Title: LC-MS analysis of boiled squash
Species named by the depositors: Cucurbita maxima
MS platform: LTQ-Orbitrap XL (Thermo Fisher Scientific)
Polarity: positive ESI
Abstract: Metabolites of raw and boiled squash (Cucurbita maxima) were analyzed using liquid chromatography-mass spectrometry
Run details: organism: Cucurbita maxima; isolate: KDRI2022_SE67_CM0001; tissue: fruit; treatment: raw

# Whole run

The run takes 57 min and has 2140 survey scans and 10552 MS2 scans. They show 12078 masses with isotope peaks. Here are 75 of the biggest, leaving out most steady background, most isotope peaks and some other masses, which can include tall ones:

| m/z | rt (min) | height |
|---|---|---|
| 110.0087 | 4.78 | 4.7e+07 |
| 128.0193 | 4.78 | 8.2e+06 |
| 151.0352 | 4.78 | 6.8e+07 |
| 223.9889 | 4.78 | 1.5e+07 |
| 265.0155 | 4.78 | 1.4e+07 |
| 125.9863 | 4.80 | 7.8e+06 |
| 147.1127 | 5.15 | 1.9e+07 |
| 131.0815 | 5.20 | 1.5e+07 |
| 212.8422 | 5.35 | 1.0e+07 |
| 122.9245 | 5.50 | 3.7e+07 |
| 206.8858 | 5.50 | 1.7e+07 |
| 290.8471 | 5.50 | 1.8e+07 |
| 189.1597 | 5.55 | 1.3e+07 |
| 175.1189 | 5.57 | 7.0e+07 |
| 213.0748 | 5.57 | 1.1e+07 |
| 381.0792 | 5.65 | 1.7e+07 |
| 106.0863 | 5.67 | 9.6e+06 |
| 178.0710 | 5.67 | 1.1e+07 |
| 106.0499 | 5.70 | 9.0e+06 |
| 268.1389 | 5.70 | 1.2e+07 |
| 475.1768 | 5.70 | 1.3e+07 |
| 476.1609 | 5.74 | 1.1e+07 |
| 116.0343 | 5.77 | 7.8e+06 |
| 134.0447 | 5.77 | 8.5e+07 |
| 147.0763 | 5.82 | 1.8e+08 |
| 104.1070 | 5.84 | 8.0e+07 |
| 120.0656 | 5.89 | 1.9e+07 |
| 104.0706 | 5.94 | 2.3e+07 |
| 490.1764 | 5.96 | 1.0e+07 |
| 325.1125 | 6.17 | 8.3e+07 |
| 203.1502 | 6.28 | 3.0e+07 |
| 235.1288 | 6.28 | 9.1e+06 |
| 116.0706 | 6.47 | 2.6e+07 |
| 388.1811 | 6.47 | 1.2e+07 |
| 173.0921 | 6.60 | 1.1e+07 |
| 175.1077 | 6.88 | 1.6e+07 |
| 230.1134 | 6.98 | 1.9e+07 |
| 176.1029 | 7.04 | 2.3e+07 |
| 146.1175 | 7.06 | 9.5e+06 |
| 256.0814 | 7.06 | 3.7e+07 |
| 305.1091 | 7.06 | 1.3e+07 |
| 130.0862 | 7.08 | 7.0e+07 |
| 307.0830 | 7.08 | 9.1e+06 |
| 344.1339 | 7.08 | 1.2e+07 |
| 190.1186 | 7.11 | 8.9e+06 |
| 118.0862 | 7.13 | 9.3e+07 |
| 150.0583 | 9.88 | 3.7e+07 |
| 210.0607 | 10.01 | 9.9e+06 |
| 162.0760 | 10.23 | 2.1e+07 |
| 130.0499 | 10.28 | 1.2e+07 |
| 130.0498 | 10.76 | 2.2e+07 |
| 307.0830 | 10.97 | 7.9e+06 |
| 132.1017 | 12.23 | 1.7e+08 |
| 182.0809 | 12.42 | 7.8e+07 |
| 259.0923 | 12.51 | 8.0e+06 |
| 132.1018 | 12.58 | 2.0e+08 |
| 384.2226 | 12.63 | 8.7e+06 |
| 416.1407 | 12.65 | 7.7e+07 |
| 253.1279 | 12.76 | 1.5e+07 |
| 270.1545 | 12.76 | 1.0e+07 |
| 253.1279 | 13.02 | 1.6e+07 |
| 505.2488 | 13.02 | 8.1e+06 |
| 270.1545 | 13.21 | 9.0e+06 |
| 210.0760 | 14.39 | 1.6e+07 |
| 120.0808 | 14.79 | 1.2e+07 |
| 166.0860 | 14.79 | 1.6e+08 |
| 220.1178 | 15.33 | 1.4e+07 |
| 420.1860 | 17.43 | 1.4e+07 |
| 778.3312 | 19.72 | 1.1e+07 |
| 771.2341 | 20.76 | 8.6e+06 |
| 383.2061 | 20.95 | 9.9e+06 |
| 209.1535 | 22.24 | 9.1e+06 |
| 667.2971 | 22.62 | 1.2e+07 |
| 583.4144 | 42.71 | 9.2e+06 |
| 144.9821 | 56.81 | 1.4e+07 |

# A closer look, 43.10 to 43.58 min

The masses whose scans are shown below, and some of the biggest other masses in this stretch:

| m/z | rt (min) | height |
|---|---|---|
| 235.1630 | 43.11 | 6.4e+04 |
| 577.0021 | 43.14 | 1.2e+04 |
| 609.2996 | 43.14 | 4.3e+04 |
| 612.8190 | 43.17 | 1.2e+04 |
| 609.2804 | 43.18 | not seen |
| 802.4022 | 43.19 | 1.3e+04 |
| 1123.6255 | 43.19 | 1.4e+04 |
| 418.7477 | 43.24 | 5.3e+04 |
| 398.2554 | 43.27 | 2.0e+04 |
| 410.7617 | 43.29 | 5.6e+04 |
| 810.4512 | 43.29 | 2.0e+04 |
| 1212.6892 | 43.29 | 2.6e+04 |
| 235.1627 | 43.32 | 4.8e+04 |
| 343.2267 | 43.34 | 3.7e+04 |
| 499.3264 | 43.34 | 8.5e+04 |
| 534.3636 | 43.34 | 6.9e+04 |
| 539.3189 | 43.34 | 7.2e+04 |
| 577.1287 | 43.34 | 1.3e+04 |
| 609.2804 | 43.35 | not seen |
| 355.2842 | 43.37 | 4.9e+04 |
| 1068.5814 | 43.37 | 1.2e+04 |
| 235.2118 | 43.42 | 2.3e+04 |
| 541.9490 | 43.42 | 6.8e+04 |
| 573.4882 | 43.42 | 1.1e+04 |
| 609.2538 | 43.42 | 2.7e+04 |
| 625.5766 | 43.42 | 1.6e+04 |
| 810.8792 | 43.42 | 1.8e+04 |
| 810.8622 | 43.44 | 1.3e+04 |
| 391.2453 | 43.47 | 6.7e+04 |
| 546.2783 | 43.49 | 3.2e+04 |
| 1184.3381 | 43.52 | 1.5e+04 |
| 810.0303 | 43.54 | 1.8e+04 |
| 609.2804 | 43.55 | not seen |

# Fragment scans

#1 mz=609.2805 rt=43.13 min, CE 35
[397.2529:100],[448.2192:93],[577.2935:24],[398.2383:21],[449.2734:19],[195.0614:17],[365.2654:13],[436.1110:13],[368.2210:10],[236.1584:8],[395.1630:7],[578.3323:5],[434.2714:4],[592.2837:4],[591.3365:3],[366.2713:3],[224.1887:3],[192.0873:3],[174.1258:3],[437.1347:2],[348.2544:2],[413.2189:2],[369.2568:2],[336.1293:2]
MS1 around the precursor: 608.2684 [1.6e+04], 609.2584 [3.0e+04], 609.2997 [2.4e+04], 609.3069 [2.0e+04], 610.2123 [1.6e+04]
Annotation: [M+H]+ of C33H40N2O9; best candidate, uncertain: Reserpine, COC(=O)C1C2CC3c4[nH]c5cc(OC)ccc5c4CCN3CC2CC(OC(=O)c2cc(OC)c(OC)c(OC)c2)C1OC. A better scan would help confirm this.
Structure candidates for C33H40N2O9 [M+H]+, most likely first:
  Reserpine, COC(=O)C1C2CC3c4[nH]c5cc(OC)ccc5c4CCN3CC2CC(OC(=O)c2cc(OC)c(OC)c(OC)c2)C1OC (0.58)
  Methoserpidine, COC(=O)C1C2CC3c4[nH]c5ccc(OC)cc5c4CCN3CC2CC(OC(=O)c2cc(OC)c(OC)c(OC)c2)C1OC (0.09)
  other (0.33)

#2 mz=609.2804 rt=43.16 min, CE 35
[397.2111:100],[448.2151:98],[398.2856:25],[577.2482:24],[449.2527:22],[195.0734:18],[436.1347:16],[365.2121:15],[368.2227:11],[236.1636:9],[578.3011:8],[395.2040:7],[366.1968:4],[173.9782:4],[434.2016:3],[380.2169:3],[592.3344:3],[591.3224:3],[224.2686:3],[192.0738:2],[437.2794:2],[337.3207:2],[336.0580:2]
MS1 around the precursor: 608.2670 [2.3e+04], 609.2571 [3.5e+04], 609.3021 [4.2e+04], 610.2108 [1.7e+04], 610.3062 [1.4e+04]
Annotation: [M+H]+ of C33H40N2O9; best candidate, uncertain: Reserpine, COC(=O)C1C2CC3c4[nH]c5cc(OC)ccc5c4CCN3CC2CC(OC(=O)c2cc(OC)c(OC)c(OC)c2)C1OC.
Structure candidates for C33H40N2O9 [M+H]+, most likely first:
  Reserpine, COC(=O)C1C2CC3c4[nH]c5cc(OC)ccc5c4CCN3CC2CC(OC(=O)c2cc(OC)c(OC)c(OC)c2)C1OC (0.56)
  Methoserpidine, COC(=O)C1C2CC3c4[nH]c5ccc(OC)cc5c4CCN3CC2CC(OC(=O)c2cc(OC)c(OC)c(OC)c2)C1OC (0.23)
  other (0.21)

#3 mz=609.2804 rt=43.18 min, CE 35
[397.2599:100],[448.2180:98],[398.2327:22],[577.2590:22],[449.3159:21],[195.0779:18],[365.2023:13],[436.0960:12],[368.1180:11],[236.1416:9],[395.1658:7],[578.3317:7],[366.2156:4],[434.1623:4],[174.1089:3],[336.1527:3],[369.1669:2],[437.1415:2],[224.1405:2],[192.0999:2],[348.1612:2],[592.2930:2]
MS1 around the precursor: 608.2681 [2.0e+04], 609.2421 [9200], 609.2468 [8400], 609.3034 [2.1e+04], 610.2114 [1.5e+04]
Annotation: Ion formula probably C33H41N2O9+. A better scan would help confirm this.

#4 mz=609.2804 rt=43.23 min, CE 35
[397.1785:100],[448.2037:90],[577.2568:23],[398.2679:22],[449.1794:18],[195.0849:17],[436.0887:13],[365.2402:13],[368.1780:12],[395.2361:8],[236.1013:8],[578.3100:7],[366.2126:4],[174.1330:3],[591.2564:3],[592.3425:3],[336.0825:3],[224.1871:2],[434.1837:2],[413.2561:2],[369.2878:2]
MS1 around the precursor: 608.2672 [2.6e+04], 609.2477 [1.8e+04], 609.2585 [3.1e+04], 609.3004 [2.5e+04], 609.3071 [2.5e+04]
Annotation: Losses from the precursor: CH4O to 577.2568. [M+H]+ of C33H40N2O9; best candidate, uncertain: Reserpine, COC(=O)C1C2CC3c4[nH]c5cc(OC)ccc5c4CCN3CC2CC(OC(=O)c2cc(OC)c(OC)c(OC)c2)C1OC. A better scan would help confirm this.
Structure candidates for C33H40N2O9 [M+H]+, most likely first:
  Reserpine, COC(=O)C1C2CC3c4[nH]c5cc(OC)ccc5c4CCN3CC2CC(OC(=O)c2cc(OC)c(OC)c(OC)c2)C1OC (0.51)
  Methoserpidine, COC(=O)C1C2CC3c4[nH]c5ccc(OC)cc5c4CCN3CC2CC(OC(=O)c2cc(OC)c(OC)c(OC)c2)C1OC (0.20)
  other (0.29)

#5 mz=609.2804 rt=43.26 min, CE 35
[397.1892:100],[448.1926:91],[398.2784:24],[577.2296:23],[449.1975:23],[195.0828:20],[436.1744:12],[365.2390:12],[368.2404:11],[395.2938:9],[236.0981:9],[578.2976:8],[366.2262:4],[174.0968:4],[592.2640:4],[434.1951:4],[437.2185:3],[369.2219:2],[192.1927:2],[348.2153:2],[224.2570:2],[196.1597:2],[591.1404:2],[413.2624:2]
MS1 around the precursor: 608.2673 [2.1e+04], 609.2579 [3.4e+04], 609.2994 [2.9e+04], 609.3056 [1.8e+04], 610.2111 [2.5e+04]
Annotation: [M+H]+ of C33H40N2O9; best candidate, uncertain: Reserpine, COC(=O)C1C2CC3c4[nH]c5cc(OC)ccc5c4CCN3CC2CC(OC(=O)c2cc(OC)c(OC)c(OC)c2)C1OC. A better scan would help confirm this.
Structure candidates for C33H40N2O9 [M+H]+, most likely first:
  Reserpine, COC(=O)C1C2CC3c4[nH]c5cc(OC)ccc5c4CCN3CC2CC(OC(=O)c2cc(OC)c(OC)c(OC)c2)C1OC (0.56)
  Methoserpidine, COC(=O)C1C2CC3c4[nH]c5ccc(OC)cc5c4CCN3CC2CC(OC(=O)c2cc(OC)c(OC)c(OC)c2)C1OC (0.18)
  other (0.26)

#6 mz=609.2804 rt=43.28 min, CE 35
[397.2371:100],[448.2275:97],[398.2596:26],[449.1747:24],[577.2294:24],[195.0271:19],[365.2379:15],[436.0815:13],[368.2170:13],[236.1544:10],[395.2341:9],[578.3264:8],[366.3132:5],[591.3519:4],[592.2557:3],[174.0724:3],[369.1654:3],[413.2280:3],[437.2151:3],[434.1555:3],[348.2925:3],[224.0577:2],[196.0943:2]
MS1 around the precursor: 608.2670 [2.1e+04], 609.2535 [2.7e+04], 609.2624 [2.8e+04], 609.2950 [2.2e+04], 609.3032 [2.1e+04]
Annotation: [M+H]+ of C33H40N2O9; best candidate, uncertain: Reserpine, COC(=O)C1C2CC3c4[nH]c5cc(OC)ccc5c4CCN3CC2CC(OC(=O)c2cc(OC)c(OC)c(OC)c2)C1OC. A better scan would help confirm this.
Structure candidates for C33H40N2O9 [M+H]+, most likely first:
  Reserpine, COC(=O)C1C2CC3c4[nH]c5cc(OC)ccc5c4CCN3CC2CC(OC(=O)c2cc(OC)c(OC)c(OC)c2)C1OC (0.56)
  Methoserpidine, COC(=O)C1C2CC3c4[nH]c5ccc(OC)cc5c4CCN3CC2CC(OC(=O)c2cc(OC)c(OC)c(OC)c2)C1OC (0.22)
  other (0.22)

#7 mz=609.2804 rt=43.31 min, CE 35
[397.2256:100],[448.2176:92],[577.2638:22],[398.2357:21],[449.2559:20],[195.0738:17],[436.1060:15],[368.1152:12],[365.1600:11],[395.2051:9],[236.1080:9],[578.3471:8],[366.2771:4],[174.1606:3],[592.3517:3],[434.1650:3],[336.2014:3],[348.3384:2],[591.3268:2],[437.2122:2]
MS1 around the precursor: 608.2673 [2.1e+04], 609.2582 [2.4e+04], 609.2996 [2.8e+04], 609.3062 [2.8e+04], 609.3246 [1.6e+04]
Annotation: [M+H]+ of C33H40N2O9; best candidate, uncertain: Reserpine, COC(=O)C1C2CC3c4[nH]c5cc(OC)ccc5c4CCN3CC2CC(OC(=O)c2cc(OC)c(OC)c(OC)c2)C1OC. A better scan would help confirm this.
Structure candidates for C33H40N2O9 [M+H]+, most likely first:
  Reserpine, COC(=O)C1C2CC3c4[nH]c5cc(OC)ccc5c4CCN3CC2CC(OC(=O)c2cc(OC)c(OC)c(OC)c2)C1OC (0.52)
  Methoserpidine, COC(=O)C1C2CC3c4[nH]c5ccc(OC)cc5c4CCN3CC2CC(OC(=O)c2cc(OC)c(OC)c(OC)c2)C1OC (0.25)
  other (0.23)

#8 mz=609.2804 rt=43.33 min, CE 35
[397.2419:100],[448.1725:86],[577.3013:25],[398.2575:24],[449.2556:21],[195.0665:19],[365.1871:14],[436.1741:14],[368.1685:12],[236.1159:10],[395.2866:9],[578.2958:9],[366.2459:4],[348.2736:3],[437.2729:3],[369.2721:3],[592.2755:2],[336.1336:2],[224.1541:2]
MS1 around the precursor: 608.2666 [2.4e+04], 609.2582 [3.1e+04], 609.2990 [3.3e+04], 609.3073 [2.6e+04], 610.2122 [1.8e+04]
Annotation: Ion formula probably C33H41N2O9+.

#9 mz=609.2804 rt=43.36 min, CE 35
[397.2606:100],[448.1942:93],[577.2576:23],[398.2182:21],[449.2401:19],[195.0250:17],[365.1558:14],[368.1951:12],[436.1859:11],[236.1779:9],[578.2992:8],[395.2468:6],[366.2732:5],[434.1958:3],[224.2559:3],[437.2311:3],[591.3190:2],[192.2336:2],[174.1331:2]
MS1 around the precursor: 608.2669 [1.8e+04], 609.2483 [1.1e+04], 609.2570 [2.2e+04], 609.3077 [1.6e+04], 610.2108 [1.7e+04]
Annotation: Losses from the precursor: CH4O to 577.2576. Ion formula probably C33H41N2O9+.

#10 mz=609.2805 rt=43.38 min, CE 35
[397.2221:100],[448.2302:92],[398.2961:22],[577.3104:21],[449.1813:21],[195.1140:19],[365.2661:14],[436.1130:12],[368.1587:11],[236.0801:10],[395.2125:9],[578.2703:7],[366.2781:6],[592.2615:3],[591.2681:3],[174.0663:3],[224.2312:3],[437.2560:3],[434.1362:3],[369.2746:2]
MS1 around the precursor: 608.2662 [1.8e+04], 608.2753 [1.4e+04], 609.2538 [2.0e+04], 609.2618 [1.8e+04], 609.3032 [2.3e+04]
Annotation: [M+H]+ of C33H40N2O9; best candidate, uncertain: Reserpine, COC(=O)C1C2CC3c4[nH]c5cc(OC)ccc5c4CCN3CC2CC(OC(=O)c2cc(OC)c(OC)c(OC)c2)C1OC. A better scan would help confirm this.
Structure candidates for C33H40N2O9 [M+H]+, most likely first:
  Reserpine, COC(=O)C1C2CC3c4[nH]c5cc(OC)ccc5c4CCN3CC2CC(OC(=O)c2cc(OC)c(OC)c(OC)c2)C1OC (0.54)
  Methoserpidine, COC(=O)C1C2CC3c4[nH]c5ccc(OC)cc5c4CCN3CC2CC(OC(=O)c2cc(OC)c(OC)c(OC)c2)C1OC (0.19)
  other (0.27)

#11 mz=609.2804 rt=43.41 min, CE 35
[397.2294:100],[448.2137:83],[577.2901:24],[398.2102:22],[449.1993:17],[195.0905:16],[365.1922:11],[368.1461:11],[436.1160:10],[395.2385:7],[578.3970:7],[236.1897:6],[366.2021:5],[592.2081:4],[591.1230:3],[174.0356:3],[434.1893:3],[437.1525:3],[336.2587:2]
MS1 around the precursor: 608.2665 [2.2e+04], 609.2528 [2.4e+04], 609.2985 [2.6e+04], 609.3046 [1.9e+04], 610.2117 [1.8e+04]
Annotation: [M+H]+ of C33H40N2O9; best candidate, uncertain: Reserpine, COC(=O)C1C2CC3c4[nH]c5cc(OC)ccc5c4CCN3CC2CC(OC(=O)c2cc(OC)c(OC)c(OC)c2)C1OC. A better scan would help confirm this.
Structure candidates for C33H40N2O9 [M+H]+, most likely first:
  Reserpine, COC(=O)C1C2CC3c4[nH]c5cc(OC)ccc5c4CCN3CC2CC(OC(=O)c2cc(OC)c(OC)c(OC)c2)C1OC (0.52)
  Methoserpidine, COC(=O)C1C2CC3c4[nH]c5ccc(OC)cc5c4CCN3CC2CC(OC(=O)c2cc(OC)c(OC)c(OC)c2)C1OC (0.25)
  other (0.23)

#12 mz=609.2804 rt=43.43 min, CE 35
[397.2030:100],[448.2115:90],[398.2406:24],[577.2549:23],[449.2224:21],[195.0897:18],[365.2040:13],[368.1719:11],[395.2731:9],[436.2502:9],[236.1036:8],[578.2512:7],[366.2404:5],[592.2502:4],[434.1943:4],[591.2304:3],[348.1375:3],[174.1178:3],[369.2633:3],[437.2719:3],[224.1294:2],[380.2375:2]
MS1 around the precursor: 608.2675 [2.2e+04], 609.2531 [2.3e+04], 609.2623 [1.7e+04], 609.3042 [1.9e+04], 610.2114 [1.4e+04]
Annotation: Losses from the precursor: CH4O to 577.2549. [M+H]+ of C33H40N2O9; best candidate, uncertain: Reserpine, COC(=O)C1C2CC3c4[nH]c5cc(OC)ccc5c4CCN3CC2CC(OC(=O)c2cc(OC)c(OC)c(OC)c2)C1OC. A better scan would help confirm this.
Structure candidates for C33H40N2O9 [M+H]+, most likely first:
  Reserpine, COC(=O)C1C2CC3c4[nH]c5cc(OC)ccc5c4CCN3CC2CC(OC(=O)c2cc(OC)c(OC)c(OC)c2)C1OC (0.52)
  Methoserpidine, COC(=O)C1C2CC3c4[nH]c5ccc(OC)cc5c4CCN3CC2CC(OC(=O)c2cc(OC)c(OC)c(OC)c2)C1OC (0.25)
  other (0.23)

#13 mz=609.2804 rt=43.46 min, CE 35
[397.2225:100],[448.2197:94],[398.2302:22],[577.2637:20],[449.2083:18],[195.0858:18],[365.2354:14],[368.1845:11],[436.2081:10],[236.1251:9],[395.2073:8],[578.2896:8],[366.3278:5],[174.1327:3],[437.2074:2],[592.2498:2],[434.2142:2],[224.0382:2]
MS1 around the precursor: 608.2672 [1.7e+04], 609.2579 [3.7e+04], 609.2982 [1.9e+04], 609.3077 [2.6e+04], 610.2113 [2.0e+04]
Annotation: [M+H]+ of C33H40N2O9; best candidate, uncertain: Reserpine, COC(=O)C1C2CC3c4[nH]c5cc(OC)ccc5c4CCN3CC2CC(OC(=O)c2cc(OC)c(OC)c(OC)c2)C1OC. A better scan would help confirm this.
Structure candidates for C33H40N2O9 [M+H]+, most likely first:
  Reserpine, COC(=O)C1C2CC3c4[nH]c5cc(OC)ccc5c4CCN3CC2CC(OC(=O)c2cc(OC)c(OC)c(OC)c2)C1OC (0.52)
  Methoserpidine, COC(=O)C1C2CC3c4[nH]c5ccc(OC)cc5c4CCN3CC2CC(OC(=O)c2cc(OC)c(OC)c(OC)c2)C1OC (0.25)
  other (0.23)

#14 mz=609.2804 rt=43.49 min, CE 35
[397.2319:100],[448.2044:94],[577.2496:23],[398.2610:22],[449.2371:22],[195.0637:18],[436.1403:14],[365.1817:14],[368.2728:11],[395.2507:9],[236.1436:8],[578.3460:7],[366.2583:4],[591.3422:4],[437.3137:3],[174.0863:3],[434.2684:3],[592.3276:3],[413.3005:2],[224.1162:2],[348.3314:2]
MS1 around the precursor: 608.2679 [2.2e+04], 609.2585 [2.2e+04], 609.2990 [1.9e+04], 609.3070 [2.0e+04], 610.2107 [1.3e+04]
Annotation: [M+H]+ of C33H40N2O9; best candidate, uncertain: Reserpine, COC(=O)C1C2CC3c4[nH]c5cc(OC)ccc5c4CCN3CC2CC(OC(=O)c2cc(OC)c(OC)c(OC)c2)C1OC.
Structure candidates for C33H40N2O9 [M+H]+, most likely first:
  Reserpine, COC(=O)C1C2CC3c4[nH]c5cc(OC)ccc5c4CCN3CC2CC(OC(=O)c2cc(OC)c(OC)c(OC)c2)C1OC (0.56)
  Methoserpidine, COC(=O)C1C2CC3c4[nH]c5ccc(OC)cc5c4CCN3CC2CC(OC(=O)c2cc(OC)c(OC)c(OC)c2)C1OC (0.28)
  other (0.16)

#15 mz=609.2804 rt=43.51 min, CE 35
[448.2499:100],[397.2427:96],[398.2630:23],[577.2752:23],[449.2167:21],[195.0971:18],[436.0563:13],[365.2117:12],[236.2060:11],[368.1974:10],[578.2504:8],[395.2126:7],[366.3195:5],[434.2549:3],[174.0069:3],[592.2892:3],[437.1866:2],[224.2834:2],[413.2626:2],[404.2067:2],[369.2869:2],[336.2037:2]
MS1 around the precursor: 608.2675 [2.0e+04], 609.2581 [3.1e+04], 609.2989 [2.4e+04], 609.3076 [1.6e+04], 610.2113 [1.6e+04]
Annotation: Ion formula probably C33H41N2O9+. A better scan would help confirm this.

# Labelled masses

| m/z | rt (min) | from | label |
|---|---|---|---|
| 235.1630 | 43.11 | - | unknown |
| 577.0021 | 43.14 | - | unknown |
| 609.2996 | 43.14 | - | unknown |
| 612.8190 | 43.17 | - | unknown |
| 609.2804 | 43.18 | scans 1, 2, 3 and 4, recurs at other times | tentatively Reserpine, C33H40N2O9 [M+H]+, often an added standard (not in the survey scan, so doubtful) (perhaps background, or a peak's tail) |
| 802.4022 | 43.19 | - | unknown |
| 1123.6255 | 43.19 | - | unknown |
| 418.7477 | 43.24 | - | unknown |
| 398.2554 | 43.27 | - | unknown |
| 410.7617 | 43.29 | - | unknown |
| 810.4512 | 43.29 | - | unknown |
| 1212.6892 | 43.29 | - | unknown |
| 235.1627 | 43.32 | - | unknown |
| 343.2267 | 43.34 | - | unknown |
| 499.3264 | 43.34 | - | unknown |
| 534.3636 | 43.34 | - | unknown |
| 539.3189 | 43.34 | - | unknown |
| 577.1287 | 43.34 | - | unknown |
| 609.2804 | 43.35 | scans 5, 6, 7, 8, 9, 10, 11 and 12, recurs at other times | tentatively Reserpine, C33H40N2O9 [M+H]+, often an added standard (not in the survey scan, so doubtful) (perhaps background, or a peak's tail) |
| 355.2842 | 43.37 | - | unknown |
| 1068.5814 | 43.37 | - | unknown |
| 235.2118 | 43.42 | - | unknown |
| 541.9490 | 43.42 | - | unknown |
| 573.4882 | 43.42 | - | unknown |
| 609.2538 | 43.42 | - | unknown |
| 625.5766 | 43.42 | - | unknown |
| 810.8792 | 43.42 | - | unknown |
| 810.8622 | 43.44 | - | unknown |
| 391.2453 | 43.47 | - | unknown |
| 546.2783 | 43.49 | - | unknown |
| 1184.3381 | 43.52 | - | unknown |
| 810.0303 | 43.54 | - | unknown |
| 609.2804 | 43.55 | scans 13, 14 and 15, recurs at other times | tentatively Reserpine, C33H40N2O9 [M+H]+, often an added standard (not in the survey scan, so doubtful) (perhaps background, or a peak's tail) |